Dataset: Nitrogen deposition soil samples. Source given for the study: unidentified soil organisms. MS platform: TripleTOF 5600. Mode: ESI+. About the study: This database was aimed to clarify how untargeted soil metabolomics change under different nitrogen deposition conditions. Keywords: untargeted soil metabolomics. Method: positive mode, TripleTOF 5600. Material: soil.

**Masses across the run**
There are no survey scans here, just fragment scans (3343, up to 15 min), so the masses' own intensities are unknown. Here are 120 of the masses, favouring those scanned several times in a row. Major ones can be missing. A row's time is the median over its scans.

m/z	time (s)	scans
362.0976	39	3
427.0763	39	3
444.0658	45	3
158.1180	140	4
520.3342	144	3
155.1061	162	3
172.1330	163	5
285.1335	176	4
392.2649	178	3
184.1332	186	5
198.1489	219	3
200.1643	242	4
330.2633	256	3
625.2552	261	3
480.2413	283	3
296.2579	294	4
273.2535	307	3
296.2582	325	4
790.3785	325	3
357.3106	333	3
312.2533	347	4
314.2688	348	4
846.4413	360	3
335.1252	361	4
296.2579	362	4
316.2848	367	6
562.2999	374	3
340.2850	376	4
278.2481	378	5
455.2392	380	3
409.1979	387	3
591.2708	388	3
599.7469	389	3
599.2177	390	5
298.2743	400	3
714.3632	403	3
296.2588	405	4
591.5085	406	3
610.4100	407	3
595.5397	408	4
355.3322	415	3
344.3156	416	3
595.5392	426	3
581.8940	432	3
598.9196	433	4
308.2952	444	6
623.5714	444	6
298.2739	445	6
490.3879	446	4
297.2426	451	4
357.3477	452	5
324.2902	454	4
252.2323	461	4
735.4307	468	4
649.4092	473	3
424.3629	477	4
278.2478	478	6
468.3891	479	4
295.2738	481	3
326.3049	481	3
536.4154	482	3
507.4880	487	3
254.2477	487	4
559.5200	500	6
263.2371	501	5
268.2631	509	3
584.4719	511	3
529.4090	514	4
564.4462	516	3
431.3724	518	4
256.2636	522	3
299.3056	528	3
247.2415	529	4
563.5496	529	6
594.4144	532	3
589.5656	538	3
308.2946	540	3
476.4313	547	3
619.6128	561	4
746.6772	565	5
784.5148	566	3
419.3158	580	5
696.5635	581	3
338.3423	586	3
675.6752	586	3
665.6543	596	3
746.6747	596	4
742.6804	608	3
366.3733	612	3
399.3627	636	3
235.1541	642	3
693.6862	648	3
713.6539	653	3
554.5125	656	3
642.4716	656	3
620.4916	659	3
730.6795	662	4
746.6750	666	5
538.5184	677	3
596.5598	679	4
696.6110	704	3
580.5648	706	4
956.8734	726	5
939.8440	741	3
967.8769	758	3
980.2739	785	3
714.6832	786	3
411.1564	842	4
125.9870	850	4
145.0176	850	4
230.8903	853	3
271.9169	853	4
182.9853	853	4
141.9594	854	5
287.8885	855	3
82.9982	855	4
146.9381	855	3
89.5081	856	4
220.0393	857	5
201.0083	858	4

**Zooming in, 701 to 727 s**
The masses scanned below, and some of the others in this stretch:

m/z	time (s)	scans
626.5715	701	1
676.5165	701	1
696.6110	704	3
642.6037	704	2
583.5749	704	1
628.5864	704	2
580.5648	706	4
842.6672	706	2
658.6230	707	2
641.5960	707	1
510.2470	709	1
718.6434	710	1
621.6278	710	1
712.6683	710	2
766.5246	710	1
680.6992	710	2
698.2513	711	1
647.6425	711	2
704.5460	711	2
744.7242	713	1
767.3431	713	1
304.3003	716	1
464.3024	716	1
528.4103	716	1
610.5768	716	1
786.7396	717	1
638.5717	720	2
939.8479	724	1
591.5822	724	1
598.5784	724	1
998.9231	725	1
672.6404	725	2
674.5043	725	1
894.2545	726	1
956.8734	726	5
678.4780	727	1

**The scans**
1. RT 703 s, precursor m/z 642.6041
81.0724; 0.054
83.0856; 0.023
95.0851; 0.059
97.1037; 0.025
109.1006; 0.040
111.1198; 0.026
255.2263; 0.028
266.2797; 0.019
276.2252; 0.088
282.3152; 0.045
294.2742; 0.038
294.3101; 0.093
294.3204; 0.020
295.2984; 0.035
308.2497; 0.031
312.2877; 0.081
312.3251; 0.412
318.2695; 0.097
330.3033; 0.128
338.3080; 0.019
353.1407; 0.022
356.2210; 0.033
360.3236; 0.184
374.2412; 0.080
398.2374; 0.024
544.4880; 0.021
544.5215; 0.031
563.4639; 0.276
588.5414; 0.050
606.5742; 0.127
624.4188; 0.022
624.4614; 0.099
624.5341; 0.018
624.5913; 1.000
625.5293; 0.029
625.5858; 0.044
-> Best ion formula, uncertain: C39H80NO5+. A better scan would help confirm this.
Peaks: m/z 624.5913 C39H78NO4+; m/z 312.3251 C20H42NO+; m/z 282.3152 C19H40N+; m/z 109.1006 C8H13+; m/z 95.0851 C7H11+

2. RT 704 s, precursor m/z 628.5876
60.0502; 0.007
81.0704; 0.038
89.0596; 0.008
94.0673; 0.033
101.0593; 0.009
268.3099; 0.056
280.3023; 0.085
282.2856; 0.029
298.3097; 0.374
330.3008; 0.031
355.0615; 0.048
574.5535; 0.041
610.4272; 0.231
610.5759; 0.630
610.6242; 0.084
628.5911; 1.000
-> Likely formula C38H77NO5 ([M+H]+, ion C38H78NO5+). Class: Sphingolipids.
Peaks: m/z 628.5911 C38H78NO5+ (precursor); m/z 610.5759 C38H76NO4+; m/z 574.5535 C38H72NO2+; m/z 330.3008 C19H40NO3+; m/z 298.3097 C19H40NO+; m/z 81.0704 C6H9+

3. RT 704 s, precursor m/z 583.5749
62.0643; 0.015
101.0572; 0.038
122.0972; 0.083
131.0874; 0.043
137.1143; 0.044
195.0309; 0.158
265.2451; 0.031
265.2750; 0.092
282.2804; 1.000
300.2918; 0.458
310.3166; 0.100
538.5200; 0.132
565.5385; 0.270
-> Formula candidates: C36H75N2O3+ 0.15. Losses from the precursor: C2H7N to 538.5200. Fragments with one fitting formula: 122.0972 C8H12N+.

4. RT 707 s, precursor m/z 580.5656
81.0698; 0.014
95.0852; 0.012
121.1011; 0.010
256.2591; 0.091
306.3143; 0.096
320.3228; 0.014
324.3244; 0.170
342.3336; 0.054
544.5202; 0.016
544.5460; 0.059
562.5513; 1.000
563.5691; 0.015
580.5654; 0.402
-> The ion is C37H74NO3+. A better scan would help confirm this.

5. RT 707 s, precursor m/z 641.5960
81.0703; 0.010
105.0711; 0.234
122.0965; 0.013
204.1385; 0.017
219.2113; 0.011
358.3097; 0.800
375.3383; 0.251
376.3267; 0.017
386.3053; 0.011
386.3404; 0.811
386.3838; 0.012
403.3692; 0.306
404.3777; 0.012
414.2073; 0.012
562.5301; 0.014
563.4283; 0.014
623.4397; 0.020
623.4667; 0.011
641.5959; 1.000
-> Likely formula C42H76N2O2 ([M+H]+, ion C42H77N2O2+).
Peaks: m/z 641.5959 C42H77N2O2+ (precursor); m/z 403.3692 C26H47N2O+; m/z 386.3404 C26H44NO+; m/z 375.3383 C24H43N2O+; m/z 358.3097 C24H40NO+
Structure candidates for C42H76N2O2 [M+H]+, most likely first: 21% CCCCCCCCCCCCCCCCCC(=O)NCc1cccc(CNC(=O)CCCCCCCCCCCCCCC)c1 (in silico); 79% something else

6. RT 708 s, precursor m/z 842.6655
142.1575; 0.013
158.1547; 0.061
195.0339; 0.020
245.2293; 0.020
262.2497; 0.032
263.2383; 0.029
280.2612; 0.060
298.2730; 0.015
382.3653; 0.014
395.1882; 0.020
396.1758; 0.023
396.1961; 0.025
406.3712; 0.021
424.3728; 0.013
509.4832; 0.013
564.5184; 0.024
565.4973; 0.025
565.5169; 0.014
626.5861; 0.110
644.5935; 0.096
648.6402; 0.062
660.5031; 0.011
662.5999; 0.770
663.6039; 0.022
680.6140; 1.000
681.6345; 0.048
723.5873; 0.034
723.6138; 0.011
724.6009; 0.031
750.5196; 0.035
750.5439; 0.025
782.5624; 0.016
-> The ion is C48H92NO10+. Class: Sphingolipids.
Peaks: m/z 680.6140 C46H80O3+•; m/z 662.5999 C46H78O2+•; m/z 158.1547 C9H20NO+

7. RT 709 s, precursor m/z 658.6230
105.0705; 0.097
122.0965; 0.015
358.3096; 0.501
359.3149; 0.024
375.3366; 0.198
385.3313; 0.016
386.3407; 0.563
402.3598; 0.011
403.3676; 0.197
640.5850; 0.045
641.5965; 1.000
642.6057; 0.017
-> Comes out with scan 5, and together they fit one molecule, C42H76N2O2, as [M+H]+ there and [M+NH4]+ here. The ion is then C42H80N3O2+.
Peaks: m/z 641.5965 C42H77N2O2+; m/z 403.3676 C26H47N2O+; m/z 386.3407 C26H44NO+; m/z 375.3366 C24H43N2O+; m/z 358.3096 C24H40NO+; m/z 105.0705 C8H9+
Structure candidates for C42H76N2O2 [M+NH4]+, most likely first: 20% CCCCCCCCCCCCCCCCCC(=O)NCc1cccc(CNC(=O)CCCCCCCCCCCCCCC)c1 (in silico); 80% something else

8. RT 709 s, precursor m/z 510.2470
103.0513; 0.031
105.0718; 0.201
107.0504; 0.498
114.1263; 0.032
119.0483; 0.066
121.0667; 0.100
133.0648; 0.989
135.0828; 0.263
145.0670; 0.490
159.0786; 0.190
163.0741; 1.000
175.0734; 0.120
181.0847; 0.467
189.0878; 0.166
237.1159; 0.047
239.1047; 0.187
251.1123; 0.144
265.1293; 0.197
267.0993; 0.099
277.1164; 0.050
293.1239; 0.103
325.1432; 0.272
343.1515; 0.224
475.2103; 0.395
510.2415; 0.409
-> Losses from the precursor: H2O + NH3 to 475.2103. Fragments with one fitting formula: 107.0504 C7H7O+.

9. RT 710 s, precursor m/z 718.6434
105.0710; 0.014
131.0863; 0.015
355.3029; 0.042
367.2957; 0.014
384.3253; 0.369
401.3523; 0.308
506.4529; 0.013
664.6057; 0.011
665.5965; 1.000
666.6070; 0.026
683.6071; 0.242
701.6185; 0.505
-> Likely formula C44H80N2O4 ([M+NH4]+, ion C44H84N3O4+).
Peaks: m/z 701.6185 C44H81N2O4+; m/z 683.6071 C44H79N2O3+; m/z 665.5965 C44H77N2O2+; m/z 401.3523 C26H45N2O+; m/z 384.3253 C26H42NO+

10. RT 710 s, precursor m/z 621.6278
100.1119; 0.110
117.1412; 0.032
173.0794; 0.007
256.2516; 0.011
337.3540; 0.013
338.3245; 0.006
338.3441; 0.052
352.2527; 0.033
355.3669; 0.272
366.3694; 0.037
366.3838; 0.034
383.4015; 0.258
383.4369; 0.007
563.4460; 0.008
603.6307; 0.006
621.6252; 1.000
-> Likely formula C40H80N2O2 ([M+H]+, ion C40H81N2O2+). Class: Fatty Acyls.
Peaks: m/z 621.6252 C40H81N2O2+ (precursor); m/z 383.4015 C24H51N2O+; m/z 355.3669 C22H47N2O+; m/z 338.3441 C22H44NO+; m/z 100.1119 C6H14N+
Structure candidates for C40H80N2O2 [M+H]+, most likely first: 19% CCCCCCCCCCCCCCCCCC(=O)NCCCCCCNC(=O)CCCCCCCCCCCCCCC (in silico); 7% N-[(5R)-5-(hexadecanoylamino)hexyl]octadecanamide, CCCCCCCCCCCCCCCCCC(=O)NCCCCC(C)NC(=O)CCCCCCCCCCCCCCC; 4% N-[(2R)-6-(hexadecanoylamino)hexan-2-yl]octadecanamide, CCCCCCCCCCCCCCCCCC(=O)NC(C)CCCCNC(=O)CCCCCCCCCCCCCCC; 70% something else

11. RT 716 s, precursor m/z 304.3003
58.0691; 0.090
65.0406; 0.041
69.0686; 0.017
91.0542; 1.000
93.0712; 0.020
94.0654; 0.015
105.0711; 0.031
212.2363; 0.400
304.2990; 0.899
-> [M]+ of C21H38N: Benzododecinium, CCCCCCCCCCCC[N+](C)(C)Cc1ccccc1, or an isomer much like it. Class: Benzene and substituted derivatives.
Peaks: m/z 304.2990 C21H38N+ (precursor); m/z 212.2363 C14H30N+; m/z 91.0542 C7H7+
Structure candidates for C21H38N [M]+, most likely first: 48% Benzododecinium, CCCCCCCCCCCC[N+](C)(C)Cc1ccccc1; 52% something else

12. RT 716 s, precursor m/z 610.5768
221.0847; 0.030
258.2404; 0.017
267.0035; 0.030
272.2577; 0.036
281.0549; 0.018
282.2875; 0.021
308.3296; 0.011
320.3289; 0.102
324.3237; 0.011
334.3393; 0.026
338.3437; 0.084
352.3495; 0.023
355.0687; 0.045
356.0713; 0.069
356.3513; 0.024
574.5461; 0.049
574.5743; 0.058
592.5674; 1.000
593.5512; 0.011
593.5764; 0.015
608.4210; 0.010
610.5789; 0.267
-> Likely formula C38H75NO4 ([M+H]+, ion C38H76NO4+).
Peaks: m/z 610.5789 C38H76NO4+ (precursor); m/z 592.5674 C38H74NO3+; m/z 338.3437 C22H44NO+

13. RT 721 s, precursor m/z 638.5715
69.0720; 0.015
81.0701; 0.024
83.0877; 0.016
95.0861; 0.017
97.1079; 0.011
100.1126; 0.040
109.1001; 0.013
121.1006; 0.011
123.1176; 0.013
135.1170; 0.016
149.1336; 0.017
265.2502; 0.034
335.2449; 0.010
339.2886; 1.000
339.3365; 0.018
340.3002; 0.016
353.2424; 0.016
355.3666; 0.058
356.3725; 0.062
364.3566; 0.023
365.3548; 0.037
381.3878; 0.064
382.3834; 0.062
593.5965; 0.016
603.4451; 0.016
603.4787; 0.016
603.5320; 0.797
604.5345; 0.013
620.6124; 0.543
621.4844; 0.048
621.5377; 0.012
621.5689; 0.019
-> Fragments are those of a diacylglycerol. Mass fits DG 18:1_18:1, C39H72O5, as [M+NH4]+.
Peaks: m/z 603.5320 C39H71O4+; m/z 339.2886 C21H39O3+; m/z 100.1126 C6H14N+

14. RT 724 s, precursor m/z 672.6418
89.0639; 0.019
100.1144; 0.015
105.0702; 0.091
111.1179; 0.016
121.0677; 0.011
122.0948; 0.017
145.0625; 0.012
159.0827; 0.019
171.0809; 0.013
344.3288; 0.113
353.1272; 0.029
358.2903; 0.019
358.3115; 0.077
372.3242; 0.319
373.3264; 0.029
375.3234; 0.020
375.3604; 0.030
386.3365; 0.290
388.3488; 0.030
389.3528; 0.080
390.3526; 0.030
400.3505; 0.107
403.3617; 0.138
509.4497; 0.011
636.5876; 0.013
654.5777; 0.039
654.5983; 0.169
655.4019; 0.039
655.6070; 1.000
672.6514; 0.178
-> Reads as inorganic or metal-containing ion. A better scan would help confirm this.

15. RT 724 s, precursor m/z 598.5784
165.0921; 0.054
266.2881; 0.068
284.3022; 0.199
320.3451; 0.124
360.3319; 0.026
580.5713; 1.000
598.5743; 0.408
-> The ion is C37H76NO4+. A better scan would help confirm this.

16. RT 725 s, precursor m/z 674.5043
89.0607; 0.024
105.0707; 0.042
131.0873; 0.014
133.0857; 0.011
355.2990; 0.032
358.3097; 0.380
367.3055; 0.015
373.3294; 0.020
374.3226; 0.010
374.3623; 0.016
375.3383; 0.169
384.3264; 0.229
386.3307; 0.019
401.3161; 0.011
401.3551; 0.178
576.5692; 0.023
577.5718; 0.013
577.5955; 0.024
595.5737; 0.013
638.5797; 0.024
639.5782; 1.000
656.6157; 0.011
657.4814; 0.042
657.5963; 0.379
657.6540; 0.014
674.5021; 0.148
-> Best ion formula, uncertain: C33H72NO12+. This spectrum alone may not be enough to confirm it. Much of the strong signal is not assigned to this ion.

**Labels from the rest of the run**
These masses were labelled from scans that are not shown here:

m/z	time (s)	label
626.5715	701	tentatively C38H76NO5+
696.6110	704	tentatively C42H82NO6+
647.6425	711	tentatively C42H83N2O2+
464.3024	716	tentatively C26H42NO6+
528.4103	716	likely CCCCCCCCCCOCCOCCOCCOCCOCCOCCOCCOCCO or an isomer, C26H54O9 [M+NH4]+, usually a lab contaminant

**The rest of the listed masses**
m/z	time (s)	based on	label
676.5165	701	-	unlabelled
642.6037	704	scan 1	tentatively C39H80NO5+
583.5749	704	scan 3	unlabelled
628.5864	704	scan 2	probably C38H77NO5 [M+H]+
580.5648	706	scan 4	probably C37H74NO3+
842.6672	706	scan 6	C48H92NO10+
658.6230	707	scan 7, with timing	probably [M+NH4]+ of the molecule that gives 641.5960 (C42H76N2O2)
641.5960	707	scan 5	probably C42H76N2O2 [M+H]+
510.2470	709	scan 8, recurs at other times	unlabelled (perhaps background, or a peak's tail)
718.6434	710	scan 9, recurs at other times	probably C44H80N2O4 [M+NH4]+ (perhaps background, or a peak's tail)
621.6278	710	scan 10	probably C40H80N2O2 [M+H]+
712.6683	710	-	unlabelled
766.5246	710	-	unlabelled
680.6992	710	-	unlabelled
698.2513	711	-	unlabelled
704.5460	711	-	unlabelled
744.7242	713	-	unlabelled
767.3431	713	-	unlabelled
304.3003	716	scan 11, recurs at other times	Benzododecinium or an isomer, C21H38N [M]+, usually a lab contaminant (perhaps background, or a peak's tail)
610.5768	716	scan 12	probably C38H75NO4 [M+H]+
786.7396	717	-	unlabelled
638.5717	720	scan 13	DG 18:1_18:1, C39H72O5 [M+NH4]+
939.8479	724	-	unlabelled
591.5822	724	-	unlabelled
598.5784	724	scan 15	probably C37H76NO4+
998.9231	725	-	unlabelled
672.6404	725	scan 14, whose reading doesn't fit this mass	unlabelled
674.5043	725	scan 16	tentatively C33H72NO12+ (the spectrum may be mixed)
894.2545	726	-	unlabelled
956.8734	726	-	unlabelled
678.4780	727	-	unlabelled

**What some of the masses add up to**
- At 707 s, 2 masses probably come from one molecule, C42H76N2O2: 641.5960 [M+H]+ and 658.6230 [M+NH4]+.